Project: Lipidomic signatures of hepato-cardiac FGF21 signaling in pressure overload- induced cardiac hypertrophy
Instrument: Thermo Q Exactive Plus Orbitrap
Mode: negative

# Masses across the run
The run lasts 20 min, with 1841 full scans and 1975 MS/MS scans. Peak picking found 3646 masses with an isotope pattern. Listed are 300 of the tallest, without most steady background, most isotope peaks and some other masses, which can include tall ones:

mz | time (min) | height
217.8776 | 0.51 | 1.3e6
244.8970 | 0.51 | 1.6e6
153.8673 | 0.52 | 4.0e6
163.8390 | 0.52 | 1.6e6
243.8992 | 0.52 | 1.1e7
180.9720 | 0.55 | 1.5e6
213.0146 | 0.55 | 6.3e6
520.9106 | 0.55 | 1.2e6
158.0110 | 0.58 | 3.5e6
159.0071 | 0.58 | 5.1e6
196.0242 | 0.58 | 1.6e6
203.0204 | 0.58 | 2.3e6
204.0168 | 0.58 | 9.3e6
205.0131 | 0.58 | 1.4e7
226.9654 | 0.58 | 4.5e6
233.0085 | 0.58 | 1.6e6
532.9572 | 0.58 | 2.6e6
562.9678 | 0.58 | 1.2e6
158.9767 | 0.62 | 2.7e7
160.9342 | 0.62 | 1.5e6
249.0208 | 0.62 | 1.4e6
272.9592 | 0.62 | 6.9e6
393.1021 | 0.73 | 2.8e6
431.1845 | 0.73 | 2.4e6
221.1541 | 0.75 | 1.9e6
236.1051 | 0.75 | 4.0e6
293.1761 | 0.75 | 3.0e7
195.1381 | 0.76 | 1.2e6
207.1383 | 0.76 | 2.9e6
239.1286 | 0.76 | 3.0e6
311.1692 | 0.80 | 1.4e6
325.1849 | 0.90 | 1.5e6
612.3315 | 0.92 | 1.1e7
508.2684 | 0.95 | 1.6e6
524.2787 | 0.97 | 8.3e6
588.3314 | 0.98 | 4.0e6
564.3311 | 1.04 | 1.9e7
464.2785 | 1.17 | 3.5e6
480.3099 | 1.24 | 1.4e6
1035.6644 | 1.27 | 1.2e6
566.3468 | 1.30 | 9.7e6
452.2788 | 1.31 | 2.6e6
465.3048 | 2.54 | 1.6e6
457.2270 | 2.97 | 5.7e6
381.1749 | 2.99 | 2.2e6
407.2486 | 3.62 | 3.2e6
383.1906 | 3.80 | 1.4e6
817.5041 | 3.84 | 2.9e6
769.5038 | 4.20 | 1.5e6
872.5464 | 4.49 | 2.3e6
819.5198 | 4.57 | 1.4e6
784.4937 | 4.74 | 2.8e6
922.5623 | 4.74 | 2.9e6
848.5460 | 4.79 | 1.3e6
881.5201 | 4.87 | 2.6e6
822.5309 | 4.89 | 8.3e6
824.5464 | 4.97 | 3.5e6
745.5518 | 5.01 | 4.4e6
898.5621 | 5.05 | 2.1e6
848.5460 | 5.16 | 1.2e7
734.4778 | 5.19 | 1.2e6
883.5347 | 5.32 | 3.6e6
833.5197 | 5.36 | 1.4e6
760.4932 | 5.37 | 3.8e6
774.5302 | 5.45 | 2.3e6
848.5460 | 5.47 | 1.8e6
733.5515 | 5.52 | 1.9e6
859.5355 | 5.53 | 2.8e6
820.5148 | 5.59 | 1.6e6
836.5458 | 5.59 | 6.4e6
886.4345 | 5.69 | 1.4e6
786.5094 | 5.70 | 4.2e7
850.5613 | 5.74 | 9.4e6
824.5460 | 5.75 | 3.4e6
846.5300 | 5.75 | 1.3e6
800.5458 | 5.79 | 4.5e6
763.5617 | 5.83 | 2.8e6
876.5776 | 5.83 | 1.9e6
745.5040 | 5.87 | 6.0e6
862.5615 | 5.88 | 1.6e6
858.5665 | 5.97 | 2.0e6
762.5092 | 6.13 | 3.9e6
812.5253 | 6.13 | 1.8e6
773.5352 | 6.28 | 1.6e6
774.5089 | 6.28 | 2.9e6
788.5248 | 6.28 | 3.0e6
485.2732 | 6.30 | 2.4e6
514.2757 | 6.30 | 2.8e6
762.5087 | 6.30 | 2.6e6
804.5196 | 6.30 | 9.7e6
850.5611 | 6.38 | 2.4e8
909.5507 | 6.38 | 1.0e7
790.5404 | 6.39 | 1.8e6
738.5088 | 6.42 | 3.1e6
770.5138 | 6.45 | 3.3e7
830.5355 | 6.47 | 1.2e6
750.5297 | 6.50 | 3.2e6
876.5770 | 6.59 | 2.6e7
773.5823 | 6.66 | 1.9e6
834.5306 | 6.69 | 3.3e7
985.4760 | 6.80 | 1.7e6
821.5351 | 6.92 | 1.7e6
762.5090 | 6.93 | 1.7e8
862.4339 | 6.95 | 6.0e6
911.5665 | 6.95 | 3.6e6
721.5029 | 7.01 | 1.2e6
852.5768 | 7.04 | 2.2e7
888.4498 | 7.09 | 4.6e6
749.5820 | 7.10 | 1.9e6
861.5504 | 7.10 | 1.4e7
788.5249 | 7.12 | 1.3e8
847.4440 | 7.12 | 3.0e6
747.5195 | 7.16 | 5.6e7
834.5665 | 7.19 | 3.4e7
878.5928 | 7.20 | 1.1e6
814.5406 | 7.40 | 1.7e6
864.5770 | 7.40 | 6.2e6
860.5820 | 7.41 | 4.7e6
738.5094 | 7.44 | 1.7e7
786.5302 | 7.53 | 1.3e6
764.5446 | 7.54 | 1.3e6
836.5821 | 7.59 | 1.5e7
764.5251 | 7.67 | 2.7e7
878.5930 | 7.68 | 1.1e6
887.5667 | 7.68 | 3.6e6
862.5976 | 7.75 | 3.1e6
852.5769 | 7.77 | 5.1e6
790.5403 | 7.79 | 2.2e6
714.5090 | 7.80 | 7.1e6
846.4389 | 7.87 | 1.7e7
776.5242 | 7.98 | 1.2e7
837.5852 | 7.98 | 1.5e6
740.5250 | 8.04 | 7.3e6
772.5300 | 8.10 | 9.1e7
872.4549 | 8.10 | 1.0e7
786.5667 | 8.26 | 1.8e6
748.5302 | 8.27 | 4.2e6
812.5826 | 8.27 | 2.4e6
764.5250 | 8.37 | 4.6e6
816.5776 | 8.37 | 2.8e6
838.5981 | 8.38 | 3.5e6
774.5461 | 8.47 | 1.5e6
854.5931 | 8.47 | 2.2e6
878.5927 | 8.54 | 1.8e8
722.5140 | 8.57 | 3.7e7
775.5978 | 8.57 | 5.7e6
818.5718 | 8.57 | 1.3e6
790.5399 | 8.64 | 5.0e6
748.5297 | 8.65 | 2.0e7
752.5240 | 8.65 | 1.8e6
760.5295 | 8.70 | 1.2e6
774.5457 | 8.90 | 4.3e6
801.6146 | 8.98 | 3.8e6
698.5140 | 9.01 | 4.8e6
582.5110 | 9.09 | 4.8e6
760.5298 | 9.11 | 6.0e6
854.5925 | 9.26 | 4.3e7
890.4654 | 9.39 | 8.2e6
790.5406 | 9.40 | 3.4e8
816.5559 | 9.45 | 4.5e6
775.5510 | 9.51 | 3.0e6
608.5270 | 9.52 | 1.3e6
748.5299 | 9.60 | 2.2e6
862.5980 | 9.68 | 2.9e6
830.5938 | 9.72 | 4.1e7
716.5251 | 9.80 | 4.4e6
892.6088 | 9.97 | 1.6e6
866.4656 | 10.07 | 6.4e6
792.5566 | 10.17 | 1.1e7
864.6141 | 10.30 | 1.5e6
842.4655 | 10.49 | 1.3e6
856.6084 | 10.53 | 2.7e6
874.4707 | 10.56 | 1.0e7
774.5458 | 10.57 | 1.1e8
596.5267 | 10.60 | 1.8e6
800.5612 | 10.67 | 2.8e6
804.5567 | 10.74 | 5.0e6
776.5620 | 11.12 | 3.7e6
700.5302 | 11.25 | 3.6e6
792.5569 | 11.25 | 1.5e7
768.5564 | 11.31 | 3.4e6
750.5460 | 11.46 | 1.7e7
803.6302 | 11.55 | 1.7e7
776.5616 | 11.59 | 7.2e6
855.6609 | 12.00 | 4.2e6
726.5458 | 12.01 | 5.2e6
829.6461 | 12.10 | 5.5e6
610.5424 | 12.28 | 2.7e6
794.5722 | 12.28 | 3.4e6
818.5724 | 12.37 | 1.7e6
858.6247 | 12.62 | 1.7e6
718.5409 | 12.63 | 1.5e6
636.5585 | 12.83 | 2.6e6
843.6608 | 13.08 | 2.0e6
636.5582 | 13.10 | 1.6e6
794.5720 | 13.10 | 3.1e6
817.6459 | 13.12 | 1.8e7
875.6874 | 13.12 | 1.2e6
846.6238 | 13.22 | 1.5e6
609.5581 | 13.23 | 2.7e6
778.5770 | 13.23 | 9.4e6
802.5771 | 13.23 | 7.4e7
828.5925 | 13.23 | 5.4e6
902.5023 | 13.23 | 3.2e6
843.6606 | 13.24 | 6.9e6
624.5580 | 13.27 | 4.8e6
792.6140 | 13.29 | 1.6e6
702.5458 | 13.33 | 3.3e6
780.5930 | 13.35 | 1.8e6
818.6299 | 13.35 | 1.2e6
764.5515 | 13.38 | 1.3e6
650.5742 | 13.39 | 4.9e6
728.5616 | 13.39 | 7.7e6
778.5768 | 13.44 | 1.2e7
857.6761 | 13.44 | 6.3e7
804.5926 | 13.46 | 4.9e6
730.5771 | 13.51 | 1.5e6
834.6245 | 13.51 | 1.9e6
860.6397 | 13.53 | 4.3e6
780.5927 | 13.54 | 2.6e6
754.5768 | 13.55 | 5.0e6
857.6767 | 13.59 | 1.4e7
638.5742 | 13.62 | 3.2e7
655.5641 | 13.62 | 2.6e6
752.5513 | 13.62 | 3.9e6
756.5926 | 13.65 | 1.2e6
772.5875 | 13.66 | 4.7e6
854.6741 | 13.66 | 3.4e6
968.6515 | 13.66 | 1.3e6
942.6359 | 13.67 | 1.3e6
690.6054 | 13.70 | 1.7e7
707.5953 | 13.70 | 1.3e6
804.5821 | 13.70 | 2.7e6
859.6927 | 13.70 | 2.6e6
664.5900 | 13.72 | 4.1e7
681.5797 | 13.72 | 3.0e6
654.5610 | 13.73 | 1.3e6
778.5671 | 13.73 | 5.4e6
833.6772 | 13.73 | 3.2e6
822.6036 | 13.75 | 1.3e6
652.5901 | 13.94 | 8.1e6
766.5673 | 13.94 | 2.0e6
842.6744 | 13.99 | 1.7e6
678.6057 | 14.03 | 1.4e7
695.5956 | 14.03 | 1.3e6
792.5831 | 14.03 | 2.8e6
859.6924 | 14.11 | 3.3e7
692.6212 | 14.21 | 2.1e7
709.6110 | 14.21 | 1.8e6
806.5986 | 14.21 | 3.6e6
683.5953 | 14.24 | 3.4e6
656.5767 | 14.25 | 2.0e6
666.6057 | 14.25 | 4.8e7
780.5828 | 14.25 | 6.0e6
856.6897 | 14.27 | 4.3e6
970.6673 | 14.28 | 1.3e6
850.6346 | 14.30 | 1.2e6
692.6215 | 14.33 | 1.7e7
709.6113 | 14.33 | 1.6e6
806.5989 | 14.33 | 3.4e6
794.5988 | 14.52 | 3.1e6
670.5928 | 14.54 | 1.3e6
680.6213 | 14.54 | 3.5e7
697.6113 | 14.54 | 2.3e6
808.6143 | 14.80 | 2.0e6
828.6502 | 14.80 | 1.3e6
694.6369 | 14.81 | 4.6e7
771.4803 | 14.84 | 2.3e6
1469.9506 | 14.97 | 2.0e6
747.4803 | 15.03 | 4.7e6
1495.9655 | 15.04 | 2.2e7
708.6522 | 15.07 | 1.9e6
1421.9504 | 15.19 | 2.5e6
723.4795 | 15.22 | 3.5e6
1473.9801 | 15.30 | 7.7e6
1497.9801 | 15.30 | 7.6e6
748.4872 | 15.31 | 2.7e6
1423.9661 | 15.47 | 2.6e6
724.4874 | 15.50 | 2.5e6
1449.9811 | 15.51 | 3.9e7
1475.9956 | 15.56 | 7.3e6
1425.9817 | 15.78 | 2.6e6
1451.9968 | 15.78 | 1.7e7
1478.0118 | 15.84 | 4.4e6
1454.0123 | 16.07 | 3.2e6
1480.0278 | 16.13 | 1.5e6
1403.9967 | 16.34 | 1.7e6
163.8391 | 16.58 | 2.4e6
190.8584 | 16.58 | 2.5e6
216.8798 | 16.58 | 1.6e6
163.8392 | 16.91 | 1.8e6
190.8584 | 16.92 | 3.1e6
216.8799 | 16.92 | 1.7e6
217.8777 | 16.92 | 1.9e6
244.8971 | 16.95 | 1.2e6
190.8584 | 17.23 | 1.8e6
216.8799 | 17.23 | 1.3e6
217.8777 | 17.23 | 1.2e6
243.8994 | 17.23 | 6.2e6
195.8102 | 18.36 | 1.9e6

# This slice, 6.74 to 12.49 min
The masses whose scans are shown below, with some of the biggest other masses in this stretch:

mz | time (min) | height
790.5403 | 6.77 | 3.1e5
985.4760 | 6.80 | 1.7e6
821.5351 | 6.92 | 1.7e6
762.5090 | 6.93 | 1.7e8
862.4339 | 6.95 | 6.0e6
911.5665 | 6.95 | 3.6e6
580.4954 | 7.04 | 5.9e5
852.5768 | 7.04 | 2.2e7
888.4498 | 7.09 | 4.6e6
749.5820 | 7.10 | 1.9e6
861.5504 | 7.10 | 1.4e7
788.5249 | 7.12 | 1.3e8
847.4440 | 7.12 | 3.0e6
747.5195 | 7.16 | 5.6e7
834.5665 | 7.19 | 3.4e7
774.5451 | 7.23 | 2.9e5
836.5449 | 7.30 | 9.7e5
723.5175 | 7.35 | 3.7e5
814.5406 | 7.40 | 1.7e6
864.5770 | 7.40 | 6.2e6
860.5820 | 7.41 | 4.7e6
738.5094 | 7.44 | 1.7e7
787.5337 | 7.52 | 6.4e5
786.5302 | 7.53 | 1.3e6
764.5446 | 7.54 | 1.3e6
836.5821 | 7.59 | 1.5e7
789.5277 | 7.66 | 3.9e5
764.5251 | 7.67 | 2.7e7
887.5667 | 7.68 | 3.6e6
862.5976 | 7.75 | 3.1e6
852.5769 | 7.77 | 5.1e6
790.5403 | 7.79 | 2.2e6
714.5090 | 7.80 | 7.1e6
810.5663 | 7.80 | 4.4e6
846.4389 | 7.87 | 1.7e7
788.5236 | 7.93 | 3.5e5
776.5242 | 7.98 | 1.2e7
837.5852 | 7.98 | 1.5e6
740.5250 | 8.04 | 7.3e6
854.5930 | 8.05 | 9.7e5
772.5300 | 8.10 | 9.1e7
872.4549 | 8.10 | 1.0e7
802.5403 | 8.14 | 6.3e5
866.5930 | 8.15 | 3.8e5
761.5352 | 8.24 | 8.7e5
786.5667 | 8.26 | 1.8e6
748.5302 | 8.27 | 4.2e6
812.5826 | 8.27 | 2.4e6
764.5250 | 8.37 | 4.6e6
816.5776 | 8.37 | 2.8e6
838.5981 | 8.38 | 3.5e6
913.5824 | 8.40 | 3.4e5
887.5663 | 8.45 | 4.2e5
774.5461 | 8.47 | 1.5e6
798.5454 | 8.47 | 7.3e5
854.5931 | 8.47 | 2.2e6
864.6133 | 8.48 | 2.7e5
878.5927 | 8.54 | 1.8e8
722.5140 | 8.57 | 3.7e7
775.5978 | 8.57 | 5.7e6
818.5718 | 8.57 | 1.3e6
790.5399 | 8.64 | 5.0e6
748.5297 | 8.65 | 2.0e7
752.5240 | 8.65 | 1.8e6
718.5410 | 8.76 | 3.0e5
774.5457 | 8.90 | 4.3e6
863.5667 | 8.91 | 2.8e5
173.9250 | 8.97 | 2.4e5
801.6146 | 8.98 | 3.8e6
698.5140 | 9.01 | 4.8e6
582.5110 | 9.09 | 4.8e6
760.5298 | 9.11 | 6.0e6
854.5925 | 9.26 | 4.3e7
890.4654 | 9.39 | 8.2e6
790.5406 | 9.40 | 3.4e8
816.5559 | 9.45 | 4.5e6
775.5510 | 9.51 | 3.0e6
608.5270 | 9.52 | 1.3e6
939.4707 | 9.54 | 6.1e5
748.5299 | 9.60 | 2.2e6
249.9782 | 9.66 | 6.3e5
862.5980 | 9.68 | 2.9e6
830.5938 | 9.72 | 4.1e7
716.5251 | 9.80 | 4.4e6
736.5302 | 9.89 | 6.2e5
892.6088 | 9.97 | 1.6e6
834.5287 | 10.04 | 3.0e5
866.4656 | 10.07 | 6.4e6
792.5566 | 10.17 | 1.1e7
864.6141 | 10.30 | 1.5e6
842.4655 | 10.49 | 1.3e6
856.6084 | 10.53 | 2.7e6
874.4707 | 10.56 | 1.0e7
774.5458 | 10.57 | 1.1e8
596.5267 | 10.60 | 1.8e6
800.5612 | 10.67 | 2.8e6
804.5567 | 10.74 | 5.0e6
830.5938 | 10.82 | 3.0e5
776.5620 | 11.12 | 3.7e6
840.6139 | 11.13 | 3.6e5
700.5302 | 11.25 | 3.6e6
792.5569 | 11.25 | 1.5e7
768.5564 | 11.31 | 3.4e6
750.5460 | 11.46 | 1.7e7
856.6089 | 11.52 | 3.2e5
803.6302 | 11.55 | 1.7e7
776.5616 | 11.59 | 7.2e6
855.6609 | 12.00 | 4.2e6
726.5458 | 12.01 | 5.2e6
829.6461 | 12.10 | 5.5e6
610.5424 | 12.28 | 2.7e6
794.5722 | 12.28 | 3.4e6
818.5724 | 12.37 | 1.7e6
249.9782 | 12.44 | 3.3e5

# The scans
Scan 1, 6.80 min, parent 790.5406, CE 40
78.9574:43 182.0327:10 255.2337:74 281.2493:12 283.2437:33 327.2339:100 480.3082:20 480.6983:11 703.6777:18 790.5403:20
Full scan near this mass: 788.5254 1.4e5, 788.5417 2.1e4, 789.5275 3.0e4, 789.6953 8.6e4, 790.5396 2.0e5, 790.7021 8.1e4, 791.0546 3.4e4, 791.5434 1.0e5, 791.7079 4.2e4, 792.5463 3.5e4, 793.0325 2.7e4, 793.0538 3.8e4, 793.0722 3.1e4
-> Tentative composition C45H77NO8P-. This spectrum alone may not be enough to confirm it.
Fragment ions:
- 255.2337 C16H31O2-
- 281.2493 C18H33O2-
- 283.2437 C21H31-
- 480.3082 C23H47NO7P-
- 790.5403 precursor

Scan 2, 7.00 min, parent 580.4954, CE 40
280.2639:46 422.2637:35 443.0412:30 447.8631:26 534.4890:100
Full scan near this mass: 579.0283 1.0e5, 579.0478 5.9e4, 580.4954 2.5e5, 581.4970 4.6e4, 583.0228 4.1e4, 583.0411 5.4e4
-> Composition C35H66NO5-; not identified further.
Fragment ions:
- 280.2639 C18H34NO-
- 534.4890 C34H64NO3- loss of CH2O2

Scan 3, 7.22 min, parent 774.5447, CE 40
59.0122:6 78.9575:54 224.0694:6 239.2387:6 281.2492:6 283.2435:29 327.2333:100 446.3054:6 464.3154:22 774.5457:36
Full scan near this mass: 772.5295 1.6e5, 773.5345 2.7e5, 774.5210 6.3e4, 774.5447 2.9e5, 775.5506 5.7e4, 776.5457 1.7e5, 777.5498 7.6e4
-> Ion C45H77NO7P-, likely [M-H]- of C45H78NO7P; structure open.
Fragment ions:
- 224.0694 C7H15NO5P-
- 239.2387 C16H31O-
- 281.2492 C18H33O2-
- 283.2435 C21H31-
- 327.2333 C22H31O2-
- 774.5457 precursor

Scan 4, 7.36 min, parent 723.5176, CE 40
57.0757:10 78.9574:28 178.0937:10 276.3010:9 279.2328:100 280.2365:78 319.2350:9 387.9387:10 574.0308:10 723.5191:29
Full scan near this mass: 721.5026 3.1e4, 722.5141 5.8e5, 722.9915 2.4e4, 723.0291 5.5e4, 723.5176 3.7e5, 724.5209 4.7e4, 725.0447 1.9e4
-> Composition C41H73NO7P-; not identified further. The selected precursor is its M+1 isotope peak.

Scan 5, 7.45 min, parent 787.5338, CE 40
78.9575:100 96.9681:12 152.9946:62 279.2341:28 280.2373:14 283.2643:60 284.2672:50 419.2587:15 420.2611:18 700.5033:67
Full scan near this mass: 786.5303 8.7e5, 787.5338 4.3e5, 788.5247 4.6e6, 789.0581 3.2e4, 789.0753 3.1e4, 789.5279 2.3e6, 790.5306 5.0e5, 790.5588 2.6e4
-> Composition C42H77NO10P-; not identified further. The selected precursor is its M+1 isotope peak.

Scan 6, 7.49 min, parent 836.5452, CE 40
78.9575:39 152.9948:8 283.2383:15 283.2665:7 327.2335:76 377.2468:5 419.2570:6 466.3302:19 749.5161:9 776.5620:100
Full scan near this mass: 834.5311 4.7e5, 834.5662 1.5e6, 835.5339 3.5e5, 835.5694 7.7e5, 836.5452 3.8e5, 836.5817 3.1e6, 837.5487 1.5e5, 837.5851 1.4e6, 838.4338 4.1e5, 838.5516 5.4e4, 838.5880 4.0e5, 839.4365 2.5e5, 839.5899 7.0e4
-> Composition C46H79NO10P-; not identified further. The spectrum may be mixed.

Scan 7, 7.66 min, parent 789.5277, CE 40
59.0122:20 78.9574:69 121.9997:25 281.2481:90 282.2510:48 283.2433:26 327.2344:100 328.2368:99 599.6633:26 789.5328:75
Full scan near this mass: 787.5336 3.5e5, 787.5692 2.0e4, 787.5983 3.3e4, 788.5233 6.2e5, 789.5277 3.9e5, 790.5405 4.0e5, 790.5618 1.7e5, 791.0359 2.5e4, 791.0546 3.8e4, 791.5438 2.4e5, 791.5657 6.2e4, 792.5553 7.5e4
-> Composition C45H75NO8P-; not identified further. The selected precursor is its M+1 isotope peak.

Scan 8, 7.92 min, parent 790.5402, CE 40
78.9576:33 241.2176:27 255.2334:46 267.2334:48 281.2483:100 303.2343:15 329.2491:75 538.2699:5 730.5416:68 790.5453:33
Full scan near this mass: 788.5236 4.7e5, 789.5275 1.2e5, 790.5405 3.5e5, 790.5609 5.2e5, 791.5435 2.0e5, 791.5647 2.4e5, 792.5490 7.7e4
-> Ion C45H77NO8P-, likely [M-H]- of C45H78NO8P; structure open.
Fragment ions:
- 241.2176 C15H29O2-
- 255.2334 C16H31O2-
- 267.2334 C17H31O2-
- 281.2483 C18H33O2-
- 329.2491 C22H33O2-
- 790.5453 precursor

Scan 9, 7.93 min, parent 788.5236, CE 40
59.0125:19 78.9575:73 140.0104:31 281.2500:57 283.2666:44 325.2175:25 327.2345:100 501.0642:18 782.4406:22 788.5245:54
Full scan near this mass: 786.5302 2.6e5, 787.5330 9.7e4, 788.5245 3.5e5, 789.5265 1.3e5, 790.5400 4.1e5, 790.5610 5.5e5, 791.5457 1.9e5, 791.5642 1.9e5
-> phosphatidylethanolamine; PE 18:1_22:6; C45H76NO8P; [M-H]-.
Fragment ions:
- 325.2175 C22H29O2-
- 788.5245 precursor

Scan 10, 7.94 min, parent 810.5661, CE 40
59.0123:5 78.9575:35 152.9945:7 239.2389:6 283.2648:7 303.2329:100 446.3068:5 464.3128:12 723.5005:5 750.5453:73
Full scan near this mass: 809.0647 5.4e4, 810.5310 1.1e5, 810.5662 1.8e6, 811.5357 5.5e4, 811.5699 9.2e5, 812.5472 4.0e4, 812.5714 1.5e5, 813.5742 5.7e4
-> Ion C45H81NO9P-, likely [M+HCOO]- of C44H80NO7P; structure open.
Fragment ions:
- 283.2648 C18H35O2-
- 303.2329 C20H31O2-
- 464.3128 C27H44O6-•
- 750.5453 C43H77NO7P- loss of C2H4O2

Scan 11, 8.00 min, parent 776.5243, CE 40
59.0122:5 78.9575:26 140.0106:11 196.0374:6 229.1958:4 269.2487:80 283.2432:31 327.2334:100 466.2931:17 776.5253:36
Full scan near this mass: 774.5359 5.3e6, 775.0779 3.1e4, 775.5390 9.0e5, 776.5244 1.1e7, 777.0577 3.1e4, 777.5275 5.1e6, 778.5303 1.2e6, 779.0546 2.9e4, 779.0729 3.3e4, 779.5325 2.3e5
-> Level 3: PE 17:0_22:6 | C44H76NO8P | [M-H]-.
Fragment ions:
- 140.0106 C6H4O4-•
- 196.0374 C5H11NO5P-
- 269.2487 C17H33O2-
- 283.2432 C21H31-
- 327.2334 C22H31O2-
- 466.2931 C22H45NO7P-
- 776.5253 precursor

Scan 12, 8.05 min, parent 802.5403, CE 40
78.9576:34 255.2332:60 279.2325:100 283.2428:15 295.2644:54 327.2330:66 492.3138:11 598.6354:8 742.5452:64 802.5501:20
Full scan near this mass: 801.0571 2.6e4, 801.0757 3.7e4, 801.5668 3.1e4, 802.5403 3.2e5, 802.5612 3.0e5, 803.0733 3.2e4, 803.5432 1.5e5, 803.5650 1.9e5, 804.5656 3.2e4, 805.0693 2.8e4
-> Tentative composition C46H77NO8P-.
Fragment ions:
- 255.2332 C16H31O2-
- 279.2325 C18H31O2-
- 283.2428 C21H31-
- 295.2644 C19H35O2-
- 327.2330 C22H31O2-

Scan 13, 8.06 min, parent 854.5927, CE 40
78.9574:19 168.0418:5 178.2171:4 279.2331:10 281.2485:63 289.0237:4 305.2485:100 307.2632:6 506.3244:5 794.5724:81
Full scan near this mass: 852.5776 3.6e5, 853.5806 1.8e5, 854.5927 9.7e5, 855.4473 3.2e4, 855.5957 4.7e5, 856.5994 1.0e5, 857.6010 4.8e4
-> [M+HCOO]- of PC 18:1_20:3, C46H84NO8P (rule-based lipid annotation). Chain lengths come from the fragments; sn-positions and double-bond positions are open.
Fragment ions:
- 279.2331 C18H31O2-
- 281.2485 C18H33O2-
- 305.2485 C20H33O2-
- 307.2632 C20H35O2-
- 506.3244 C25H49NO7P-

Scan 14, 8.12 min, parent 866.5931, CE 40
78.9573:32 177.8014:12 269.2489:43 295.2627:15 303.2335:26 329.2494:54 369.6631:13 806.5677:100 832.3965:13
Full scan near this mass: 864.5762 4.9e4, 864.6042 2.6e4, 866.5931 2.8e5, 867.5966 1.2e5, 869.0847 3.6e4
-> [M+HCOO]- of PC 39:5, C47H84NO8P (rule-based lipid annotation). Only the total of carbons and double bonds is known.
Fragment ions:
- 269.2489 C17H33O2-
- 303.2335 C20H31O2-
- 329.2494 C22H33O2-
- 806.5677 C46H81NO8P- loss of C2H4O2

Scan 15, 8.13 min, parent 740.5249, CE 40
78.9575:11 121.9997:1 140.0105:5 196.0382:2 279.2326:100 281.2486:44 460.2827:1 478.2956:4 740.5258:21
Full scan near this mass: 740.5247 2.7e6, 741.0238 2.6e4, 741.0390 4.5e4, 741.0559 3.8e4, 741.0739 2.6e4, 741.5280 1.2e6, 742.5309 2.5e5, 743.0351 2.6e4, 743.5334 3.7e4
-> Fragments are those of a phosphatidylethanolamine. Mass fits PE 18:1_18:2, C41H76NO8P, as [M-H]-. Chain lengths come from the fragments; sn-positions and double-bond positions are open.
Fragment ions:
- 279.2326 C18H31O2-
- 281.2486 C18H33O2-
- 740.5258 precursor

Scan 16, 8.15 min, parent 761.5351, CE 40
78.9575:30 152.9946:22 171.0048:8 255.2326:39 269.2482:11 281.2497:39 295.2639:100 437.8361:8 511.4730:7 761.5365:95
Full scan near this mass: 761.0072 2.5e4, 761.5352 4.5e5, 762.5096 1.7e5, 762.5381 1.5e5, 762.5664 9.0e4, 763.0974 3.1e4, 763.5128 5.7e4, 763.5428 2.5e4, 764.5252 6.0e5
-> The fragments point to phosphatidylglycerol (or its isomer BMP): PG 16:0_19:1, C41H79O10P, [M-H]-.
Fragment ions:
- 255.2326 C16H31O2-
- 269.2482 C17H33O2-
- 295.2639 C19H35O2-
- 511.4730 C32H63O4-
- 761.5365 precursor

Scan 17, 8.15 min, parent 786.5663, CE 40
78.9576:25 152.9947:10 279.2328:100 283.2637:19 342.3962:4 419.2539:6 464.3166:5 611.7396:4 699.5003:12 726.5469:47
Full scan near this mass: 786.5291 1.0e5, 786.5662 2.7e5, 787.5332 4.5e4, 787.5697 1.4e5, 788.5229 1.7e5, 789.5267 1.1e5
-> Lipid PC O-34:3 (C42H80NO7P, [M+HCOO]-); chains and positions are not fixed.
Fragment ions:
- 279.2328 C18H31O2-
- 283.2637 C18H35O2-
- 699.5003 C42H70NO5P-•

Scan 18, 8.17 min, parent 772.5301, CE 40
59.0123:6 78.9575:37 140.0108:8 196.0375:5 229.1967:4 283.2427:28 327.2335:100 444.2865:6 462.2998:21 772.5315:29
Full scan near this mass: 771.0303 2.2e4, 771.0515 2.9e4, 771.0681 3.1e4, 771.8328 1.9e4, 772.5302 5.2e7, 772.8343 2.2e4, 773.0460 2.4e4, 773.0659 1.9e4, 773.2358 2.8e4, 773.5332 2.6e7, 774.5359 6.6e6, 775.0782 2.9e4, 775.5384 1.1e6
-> Composition C45H75NO7P-; not identified further. Class: Glycerophospholipids.
Fragment ions:
- 140.0108 C2H7NO4P-
- 196.0375 C5H11NO5P-
- 229.1967 C17H25-
- 283.2427 C21H31-
- 327.2335 C22H31O2-
- 772.5315 precursor

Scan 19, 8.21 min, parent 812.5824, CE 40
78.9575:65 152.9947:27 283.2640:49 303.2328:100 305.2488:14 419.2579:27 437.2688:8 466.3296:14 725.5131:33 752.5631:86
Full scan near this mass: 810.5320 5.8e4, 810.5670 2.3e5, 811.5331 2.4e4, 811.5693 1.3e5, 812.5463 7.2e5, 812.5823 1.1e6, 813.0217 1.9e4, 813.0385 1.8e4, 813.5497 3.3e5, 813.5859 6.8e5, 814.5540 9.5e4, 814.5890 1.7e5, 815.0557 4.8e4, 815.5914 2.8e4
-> Ion C45H83NO9P-, likely [M+HCOO]- of C44H82NO7P; structure open.
Fragment ions:
- 283.2640 C18H35O2-
- 303.2328 C20H31O2-
- 305.2488 C20H33O2-
- 419.2579 C28H35O3-
- 437.2688 C28H37O4-
- 466.3296 C23H49NO6P-
- 725.5131 C41H74O8P- loss of C4H9NO

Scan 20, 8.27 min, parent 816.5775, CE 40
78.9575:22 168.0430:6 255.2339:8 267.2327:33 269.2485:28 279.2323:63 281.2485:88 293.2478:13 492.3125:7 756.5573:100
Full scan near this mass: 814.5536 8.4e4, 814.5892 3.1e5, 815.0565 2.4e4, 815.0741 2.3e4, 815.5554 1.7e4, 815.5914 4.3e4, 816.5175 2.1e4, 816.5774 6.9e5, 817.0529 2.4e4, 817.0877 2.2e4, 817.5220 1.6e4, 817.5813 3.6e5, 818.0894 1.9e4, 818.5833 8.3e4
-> phosphatidylcholine; PC 35:2; C43H82NO8P; [M+HCOO]-. Only the total of carbons and double bonds is known.
Fragment ions:
- 168.0430 C4H11NO4P-
- 267.2327 C17H31O2-
- 269.2485 C17H33O2-
- 279.2323 C18H31O2-
- 281.2485 C18H33O2-
- 293.2478 C19H33O2-

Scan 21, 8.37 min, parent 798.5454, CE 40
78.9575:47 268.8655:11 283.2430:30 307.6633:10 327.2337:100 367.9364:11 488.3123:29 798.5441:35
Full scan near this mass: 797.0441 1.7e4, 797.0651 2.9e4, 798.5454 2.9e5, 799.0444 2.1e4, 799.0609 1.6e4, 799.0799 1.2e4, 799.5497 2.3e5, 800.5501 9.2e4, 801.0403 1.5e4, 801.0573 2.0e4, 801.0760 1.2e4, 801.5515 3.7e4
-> Ion C47H77NO7P-, likely [M-H]- of C47H78NO7P; structure open.
Fragment ions:
- 283.2430 C21H31-
- 327.2337 C22H31O2-
- 798.5441 precursor

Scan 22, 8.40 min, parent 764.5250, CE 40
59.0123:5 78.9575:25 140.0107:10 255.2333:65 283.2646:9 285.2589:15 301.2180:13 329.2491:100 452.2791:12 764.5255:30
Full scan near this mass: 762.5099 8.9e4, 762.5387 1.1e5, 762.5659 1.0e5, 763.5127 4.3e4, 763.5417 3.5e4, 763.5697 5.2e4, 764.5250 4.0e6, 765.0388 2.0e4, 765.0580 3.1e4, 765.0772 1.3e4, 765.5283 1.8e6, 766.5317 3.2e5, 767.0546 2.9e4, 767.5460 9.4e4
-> PE 16:0_22:5, C43H76NO8P, [M-H]-; phosphatidylethanolamine by its class-specific fragments.
Fragment ions:
- 255.2333 C16H31O2-
- 283.2646 C18H35O2-
- 285.2589 C21H33-
- 301.2180 C20H29O2-
- 329.2491 C22H33O2-
- 452.2791 C21H43NO7P-
- 764.5255 precursor

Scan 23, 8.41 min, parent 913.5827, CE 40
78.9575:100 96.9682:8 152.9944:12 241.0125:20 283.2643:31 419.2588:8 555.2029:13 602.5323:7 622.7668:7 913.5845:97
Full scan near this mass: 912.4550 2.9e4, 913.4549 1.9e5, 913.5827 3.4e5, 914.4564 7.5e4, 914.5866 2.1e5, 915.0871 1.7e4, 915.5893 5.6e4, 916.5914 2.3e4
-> Composition C49H86O13P-; not identified further.

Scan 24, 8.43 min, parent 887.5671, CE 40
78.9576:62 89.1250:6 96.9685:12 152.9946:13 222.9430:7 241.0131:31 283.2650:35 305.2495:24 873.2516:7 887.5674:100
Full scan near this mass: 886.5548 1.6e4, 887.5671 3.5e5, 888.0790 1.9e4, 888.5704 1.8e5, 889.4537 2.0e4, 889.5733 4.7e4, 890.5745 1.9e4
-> [M-H]- of PI 18:0_20:3, C47H85O13P (rule-based lipid annotation).
Fragment ions:
- 283.2650 C18H35O2-
- 887.5674 precursor

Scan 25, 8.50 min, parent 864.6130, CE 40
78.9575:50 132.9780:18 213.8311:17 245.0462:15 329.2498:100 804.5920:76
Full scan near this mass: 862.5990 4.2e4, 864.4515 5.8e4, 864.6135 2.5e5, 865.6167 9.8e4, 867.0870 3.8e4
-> Tentative composition C49H87NO9P-.

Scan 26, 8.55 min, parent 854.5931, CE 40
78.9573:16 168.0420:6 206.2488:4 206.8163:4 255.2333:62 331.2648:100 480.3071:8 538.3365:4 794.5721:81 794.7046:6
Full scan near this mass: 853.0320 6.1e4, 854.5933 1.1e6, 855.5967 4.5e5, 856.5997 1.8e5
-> The fragments point to phosphatidylcholine: PC 16:0_22:4, C46H84NO8P, [M+HCOO]-.
Fragment ions:
- 168.0420 C4H11NO4P-
- 255.2333 C16H31O2-
- 331.2648 C22H35O2-
- 794.5721 C45H81NO8P- loss of C2H4O2

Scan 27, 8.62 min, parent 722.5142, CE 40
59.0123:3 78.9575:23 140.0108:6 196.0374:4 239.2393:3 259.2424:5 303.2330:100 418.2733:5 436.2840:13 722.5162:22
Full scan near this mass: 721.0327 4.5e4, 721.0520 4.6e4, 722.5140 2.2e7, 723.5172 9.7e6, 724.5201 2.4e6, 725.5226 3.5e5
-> Ion C41H73NO7P-, likely [M-H]- of C41H74NO7P; structure open.
Fragment ions:
- 140.0108 C2H7NO4P-
- 259.2424 C19H31-
- 303.2330 C20H31O2-
- 418.2733 C21H41NO5P-
- 436.2840 C21H43NO6P-
- 722.5162 precursor

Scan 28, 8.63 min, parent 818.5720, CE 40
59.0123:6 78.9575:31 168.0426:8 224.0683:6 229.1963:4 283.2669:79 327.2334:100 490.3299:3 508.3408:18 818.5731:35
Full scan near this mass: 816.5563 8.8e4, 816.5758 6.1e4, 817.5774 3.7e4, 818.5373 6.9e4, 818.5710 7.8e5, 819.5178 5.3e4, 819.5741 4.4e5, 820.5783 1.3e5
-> Ion C47H81NO8P-, likely [M-H]- of C47H82NO8P; structure open.
Fragment ions:
- 168.0426 C4H11NO4P-
- 224.0683 C7H15NO5P-
- 327.2334 C22H31O2-
- 508.3408 C25H51NO7P-
- 818.5731 precursor

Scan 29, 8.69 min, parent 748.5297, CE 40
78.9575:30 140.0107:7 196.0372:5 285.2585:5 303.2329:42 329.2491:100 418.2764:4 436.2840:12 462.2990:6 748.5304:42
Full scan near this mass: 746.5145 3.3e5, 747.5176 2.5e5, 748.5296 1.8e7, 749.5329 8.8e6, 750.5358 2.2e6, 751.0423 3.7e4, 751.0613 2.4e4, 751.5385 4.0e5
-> Ion C43H75NO7P-, likely [M-H]- of C43H76NO7P; structure open.
Fragment ions:
- 196.0372 C5H11NO5P-
- 285.2585 C21H33-
- 303.2329 C20H31O2-
- 329.2491 C22H33O2-
- 436.2840 C21H43NO6P-
- 462.2990 C23H45NO6P-
- 748.5304 precursor

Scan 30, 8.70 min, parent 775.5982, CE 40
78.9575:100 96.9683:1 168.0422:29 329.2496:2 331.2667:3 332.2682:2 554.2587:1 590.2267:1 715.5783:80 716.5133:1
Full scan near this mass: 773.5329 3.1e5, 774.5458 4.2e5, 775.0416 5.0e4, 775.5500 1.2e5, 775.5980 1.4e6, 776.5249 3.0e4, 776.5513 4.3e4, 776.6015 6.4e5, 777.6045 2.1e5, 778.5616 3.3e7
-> SM 36:1;O2, C41H83N2O6P, [M+HCOO]-; sphingomyelin by its class-specific fragments.
Fragment ions:
- 168.0422 C4H11NO4P-

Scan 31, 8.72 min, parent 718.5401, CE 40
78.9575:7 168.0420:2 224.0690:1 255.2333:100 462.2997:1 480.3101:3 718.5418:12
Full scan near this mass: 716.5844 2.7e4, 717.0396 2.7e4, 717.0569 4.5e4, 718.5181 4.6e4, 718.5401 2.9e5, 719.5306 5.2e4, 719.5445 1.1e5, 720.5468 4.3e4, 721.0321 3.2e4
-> Composition C39H77NO8P-; not identified further. Class: Glycerophospholipids.
Fragment ions:
- 255.2333 C16H31O2-
- 718.5418 precursor

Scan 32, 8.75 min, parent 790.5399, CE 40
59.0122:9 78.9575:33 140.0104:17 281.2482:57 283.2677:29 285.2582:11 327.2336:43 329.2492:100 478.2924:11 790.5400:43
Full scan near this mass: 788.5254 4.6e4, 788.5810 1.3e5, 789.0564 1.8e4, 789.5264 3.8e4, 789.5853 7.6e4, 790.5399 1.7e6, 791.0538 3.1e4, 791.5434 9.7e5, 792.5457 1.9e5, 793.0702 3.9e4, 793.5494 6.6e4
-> [M-H]- of PE 18:1_22:5, C45H78NO8P (rule-based lipid annotation).
Fragment ions:
- 140.0104 C6H4O4-•
- 281.2482 C18H33O2-
- 285.2582 C21H33-
- 327.2336 C22H31O2-
- 329.2492 C22H33O2-
- 478.2924 C23H45NO7P-
- 790.5400 precursor

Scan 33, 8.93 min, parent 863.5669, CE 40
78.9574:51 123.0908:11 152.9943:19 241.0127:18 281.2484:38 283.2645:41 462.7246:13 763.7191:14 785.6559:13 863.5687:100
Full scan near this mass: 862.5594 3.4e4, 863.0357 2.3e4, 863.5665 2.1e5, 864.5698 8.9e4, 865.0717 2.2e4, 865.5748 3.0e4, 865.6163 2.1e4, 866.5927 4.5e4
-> Fragments are those of a phosphatidylinositol. Mass fits PI 18:0_18:1, C45H85O13P, as [M-H]-. Chain lengths come from the fragments; sn-positions and double-bond positions are open.
Fragment ions:
- 241.0127 C6H10O8P-
- 281.2484 C18H33O2-
- 283.2645 C18H35O2-
- 863.5687 precursor

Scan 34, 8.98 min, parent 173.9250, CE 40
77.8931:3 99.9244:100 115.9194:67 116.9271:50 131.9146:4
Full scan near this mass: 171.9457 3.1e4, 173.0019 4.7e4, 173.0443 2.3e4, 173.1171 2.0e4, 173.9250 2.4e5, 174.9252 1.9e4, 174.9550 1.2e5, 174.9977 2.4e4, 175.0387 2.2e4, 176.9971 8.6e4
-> Likely metal adduct ion.

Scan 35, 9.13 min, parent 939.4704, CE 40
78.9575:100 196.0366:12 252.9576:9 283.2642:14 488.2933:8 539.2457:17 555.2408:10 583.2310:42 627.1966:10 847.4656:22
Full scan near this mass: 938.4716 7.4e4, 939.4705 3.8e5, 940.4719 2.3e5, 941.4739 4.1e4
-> Unassigned.

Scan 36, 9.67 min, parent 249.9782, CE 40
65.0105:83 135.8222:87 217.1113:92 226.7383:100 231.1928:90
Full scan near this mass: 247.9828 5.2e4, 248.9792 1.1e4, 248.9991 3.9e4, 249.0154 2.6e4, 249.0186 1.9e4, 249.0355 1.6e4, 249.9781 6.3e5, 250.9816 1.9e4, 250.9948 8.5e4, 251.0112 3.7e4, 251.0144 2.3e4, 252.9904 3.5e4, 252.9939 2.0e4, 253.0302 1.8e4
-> Likely inorganic or metal-containing ion. This scan alone may not settle the call.

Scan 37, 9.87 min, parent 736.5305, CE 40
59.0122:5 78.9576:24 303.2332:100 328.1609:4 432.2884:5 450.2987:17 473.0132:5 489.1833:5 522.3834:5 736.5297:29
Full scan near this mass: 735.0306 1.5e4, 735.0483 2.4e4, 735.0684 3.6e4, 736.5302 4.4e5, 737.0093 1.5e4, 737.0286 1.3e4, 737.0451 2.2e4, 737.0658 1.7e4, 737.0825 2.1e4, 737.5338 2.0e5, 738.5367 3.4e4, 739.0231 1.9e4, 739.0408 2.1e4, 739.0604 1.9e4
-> Ion C42H75NO7P-, likely [M-H]- of C42H76NO7P; structure open.
Fragment ions:
- 303.2332 C20H31O2-
- 432.2884 C22H43NO5P-
- 450.2987 C22H45NO6P-
- 736.5297 precursor

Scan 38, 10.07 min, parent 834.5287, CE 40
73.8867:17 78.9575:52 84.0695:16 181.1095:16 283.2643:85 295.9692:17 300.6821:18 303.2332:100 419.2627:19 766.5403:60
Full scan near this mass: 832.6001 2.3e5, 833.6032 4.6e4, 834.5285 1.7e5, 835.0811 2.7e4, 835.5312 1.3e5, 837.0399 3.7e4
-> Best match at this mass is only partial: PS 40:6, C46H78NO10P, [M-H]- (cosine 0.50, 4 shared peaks).

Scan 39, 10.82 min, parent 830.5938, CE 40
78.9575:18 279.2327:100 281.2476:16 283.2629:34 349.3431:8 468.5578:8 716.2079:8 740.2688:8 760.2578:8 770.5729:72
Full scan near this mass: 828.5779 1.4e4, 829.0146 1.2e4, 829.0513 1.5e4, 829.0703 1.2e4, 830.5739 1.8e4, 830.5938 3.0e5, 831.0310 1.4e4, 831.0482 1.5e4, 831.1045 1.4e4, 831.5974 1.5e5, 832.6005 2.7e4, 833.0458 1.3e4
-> Fragments are those of a phosphatidylcholine. Mass fits PC 36:2, C44H84NO8P, as [M+HCOO]-. Only the total of carbons and double bonds is known.
Fragment ions:
- 279.2327 C18H31O2-
- 281.2476 C18H33O2-

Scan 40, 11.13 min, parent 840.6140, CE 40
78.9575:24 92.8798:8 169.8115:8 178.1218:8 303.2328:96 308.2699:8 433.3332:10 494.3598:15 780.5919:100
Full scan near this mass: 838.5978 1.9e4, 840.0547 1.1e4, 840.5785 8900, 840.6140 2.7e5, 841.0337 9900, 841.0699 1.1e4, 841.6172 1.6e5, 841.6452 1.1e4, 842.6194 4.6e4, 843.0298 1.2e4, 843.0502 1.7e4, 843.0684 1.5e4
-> Ion C47H87NO9P-, likely [M+HCOO]- of C46H86NO7P; structure open.
Fragment ions:
- 303.2328 C20H31O2-
- 433.3332 C27H45O4-
- 494.3598 C25H53NO6P-
- 780.5919 C45H83NO7P- loss of C2H4O2

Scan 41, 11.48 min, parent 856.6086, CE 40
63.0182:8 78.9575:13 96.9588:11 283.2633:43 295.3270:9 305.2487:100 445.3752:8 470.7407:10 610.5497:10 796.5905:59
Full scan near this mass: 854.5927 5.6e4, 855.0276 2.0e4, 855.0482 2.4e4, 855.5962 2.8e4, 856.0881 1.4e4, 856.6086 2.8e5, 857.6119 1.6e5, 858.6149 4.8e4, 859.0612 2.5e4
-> Ion C47H87NO10P-, likely [M+HCOO]- of C46H86NO8P; structure open. Class: Glycerophospholipids.
Fragment ions:
- 283.2633 C18H35O2-
- 305.2487 C20H33O2-

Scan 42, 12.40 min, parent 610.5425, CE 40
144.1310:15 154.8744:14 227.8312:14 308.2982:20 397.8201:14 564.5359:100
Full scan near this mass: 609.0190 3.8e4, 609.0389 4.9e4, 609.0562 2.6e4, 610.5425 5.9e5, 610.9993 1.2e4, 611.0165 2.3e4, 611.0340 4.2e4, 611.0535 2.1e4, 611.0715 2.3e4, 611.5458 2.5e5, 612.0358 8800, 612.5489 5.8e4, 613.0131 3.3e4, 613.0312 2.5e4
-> Composition C37H72NO5-; not identified further.
Fragment ions:
- 564.5359 C36H70NO3- loss of CH2O2

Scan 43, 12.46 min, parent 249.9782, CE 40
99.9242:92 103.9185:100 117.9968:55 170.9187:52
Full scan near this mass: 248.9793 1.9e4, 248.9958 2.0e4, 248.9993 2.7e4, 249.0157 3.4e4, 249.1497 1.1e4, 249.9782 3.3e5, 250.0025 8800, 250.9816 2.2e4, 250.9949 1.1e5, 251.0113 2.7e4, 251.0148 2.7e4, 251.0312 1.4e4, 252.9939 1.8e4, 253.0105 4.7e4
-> Likely inorganic or metal-containing ion.

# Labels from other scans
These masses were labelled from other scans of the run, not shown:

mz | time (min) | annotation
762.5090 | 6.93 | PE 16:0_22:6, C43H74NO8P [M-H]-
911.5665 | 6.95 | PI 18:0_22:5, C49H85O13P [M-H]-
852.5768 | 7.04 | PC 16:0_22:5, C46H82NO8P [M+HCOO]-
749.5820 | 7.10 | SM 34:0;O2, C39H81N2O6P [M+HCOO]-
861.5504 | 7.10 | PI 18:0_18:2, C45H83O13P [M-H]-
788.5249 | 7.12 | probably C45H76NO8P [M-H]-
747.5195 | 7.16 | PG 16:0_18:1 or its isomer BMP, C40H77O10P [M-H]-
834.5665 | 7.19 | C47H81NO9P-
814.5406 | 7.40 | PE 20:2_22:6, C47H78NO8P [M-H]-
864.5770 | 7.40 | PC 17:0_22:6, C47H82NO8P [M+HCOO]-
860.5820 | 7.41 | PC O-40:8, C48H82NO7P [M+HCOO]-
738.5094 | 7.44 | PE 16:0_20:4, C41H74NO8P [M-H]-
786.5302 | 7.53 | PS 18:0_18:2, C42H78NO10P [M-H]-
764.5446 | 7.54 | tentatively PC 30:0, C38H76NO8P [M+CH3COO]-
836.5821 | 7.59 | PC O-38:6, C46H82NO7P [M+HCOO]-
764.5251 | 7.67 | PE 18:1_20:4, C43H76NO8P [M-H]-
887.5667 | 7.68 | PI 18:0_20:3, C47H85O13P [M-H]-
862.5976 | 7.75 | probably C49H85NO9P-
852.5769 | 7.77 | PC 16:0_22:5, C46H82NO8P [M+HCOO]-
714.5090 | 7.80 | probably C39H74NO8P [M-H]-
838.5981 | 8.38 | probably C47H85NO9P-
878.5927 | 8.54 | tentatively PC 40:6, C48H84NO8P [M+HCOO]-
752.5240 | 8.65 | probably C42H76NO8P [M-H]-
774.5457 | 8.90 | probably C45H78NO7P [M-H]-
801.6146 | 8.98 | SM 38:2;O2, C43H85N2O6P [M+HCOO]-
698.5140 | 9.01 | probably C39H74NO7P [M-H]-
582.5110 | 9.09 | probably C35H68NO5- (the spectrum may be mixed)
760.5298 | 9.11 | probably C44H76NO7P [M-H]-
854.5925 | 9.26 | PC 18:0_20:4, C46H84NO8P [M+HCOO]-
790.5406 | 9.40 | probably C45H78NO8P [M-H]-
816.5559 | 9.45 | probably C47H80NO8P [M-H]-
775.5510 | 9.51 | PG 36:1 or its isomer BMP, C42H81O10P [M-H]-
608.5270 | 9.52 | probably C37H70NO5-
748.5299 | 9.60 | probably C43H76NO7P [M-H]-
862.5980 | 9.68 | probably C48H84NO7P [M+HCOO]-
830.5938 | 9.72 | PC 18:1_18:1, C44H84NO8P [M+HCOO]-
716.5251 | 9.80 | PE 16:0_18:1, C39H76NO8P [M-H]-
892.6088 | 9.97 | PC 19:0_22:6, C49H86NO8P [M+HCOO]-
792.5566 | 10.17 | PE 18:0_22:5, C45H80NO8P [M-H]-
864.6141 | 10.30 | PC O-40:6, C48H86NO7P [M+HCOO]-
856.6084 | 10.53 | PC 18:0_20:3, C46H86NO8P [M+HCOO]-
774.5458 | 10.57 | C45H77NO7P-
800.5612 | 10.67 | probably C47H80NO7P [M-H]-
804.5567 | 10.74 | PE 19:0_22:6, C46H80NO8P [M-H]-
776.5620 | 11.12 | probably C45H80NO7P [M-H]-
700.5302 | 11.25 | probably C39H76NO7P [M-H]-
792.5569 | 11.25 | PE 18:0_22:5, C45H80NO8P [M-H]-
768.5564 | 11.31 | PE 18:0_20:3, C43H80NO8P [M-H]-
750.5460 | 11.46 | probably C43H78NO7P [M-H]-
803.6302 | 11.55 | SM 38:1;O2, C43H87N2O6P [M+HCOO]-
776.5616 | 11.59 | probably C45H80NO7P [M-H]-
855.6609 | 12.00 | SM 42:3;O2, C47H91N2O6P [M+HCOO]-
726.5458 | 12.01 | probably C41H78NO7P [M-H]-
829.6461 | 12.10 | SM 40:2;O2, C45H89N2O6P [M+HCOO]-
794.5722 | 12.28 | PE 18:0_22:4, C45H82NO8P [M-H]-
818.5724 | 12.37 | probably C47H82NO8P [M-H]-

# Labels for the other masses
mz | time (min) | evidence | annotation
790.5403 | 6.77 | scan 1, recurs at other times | tentatively C45H77NO8P- (perhaps background, or a peak's tail)
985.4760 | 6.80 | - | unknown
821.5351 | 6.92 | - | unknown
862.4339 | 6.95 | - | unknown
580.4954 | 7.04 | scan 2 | C35H66NO5-
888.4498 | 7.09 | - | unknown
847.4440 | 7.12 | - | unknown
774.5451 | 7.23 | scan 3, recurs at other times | probably C45H78NO7P [M-H]- (perhaps background, or a peak's tail)
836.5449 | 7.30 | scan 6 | probably C46H79NO10P- (the spectrum may be mixed)
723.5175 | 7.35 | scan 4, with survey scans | probably an isotope peak of 722.5141
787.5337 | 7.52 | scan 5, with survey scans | probably an isotope peak of 786.5302
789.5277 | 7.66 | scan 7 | perhaps an isotope peak of C45H75NO8P-
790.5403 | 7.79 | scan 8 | probably C45H78NO8P [M-H]-
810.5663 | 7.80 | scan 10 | probably C44H80NO7P [M+HCOO]-
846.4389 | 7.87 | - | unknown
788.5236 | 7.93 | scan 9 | PE 18:1_22:6, C45H76NO8P [M-H]-
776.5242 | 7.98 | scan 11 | PE 17:0_22:6, C44H76NO8P [M-H]-
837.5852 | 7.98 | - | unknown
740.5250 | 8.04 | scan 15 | PE 18:1_18:2, C41H76NO8P [M-H]-
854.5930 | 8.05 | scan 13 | PC 18:1_20:3, C46H84NO8P [M+HCOO]-
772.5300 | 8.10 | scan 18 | C45H75NO7P-
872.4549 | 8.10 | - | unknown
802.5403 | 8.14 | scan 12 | tentatively C46H77NO8P-
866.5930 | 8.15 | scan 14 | PC 39:5, C47H84NO8P [M+HCOO]-
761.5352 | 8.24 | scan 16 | PG 16:0_19:1 or its isomer BMP, C41H79O10P [M-H]-
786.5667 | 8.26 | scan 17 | PC O-34:3, C42H80NO7P [M+HCOO]-
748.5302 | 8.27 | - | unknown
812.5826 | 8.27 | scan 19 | probably C44H82NO7P [M+HCOO]-
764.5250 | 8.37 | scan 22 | PE 16:0_22:5, C43H76NO8P [M-H]-
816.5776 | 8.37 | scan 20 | PC 35:2, C43H82NO8P [M+HCOO]-
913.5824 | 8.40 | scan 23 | probably C49H86O13P-
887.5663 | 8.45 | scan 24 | PI 18:0_20:3, C47H85O13P [M-H]-
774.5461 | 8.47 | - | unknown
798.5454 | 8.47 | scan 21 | probably C47H78NO7P [M-H]-
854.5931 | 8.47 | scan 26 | PC 16:0_22:4, C46H84NO8P [M+HCOO]-
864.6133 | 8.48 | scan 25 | tentatively C49H87NO9P-
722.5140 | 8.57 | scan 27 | probably C41H74NO7P [M-H]-
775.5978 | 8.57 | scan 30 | SM 36:1;O2, C41H83N2O6P [M+HCOO]-
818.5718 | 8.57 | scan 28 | probably C47H82NO8P [M-H]-
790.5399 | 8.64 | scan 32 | PE 18:1_22:5, C45H78NO8P [M-H]-
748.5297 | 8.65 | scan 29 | probably C43H76NO7P [M-H]-
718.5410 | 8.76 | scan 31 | C39H77NO8P-
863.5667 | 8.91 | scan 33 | PI 18:0_18:1, C45H85O13P [M-H]-
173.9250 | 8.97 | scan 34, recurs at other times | probably a metal adduct ion (perhaps background, or a peak's tail)
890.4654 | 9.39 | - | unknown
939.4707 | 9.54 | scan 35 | unknown
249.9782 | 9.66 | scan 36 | probably an inorganic or metal-containing ion
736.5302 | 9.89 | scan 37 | probably C42H76NO7P [M-H]-
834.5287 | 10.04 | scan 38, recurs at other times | unknown (perhaps background, or a peak's tail)
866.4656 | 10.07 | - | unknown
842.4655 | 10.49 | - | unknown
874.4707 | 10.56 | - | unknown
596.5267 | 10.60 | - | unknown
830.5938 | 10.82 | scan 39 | PC 36:2, C44H84NO8P [M+HCOO]-
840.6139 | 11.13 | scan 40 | probably C46H86NO7P [M+HCOO]-
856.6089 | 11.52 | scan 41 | probably C46H86NO8P [M+HCOO]-
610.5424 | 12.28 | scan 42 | C37H72NO5-
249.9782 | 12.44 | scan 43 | probably an inorganic or metal-containing ion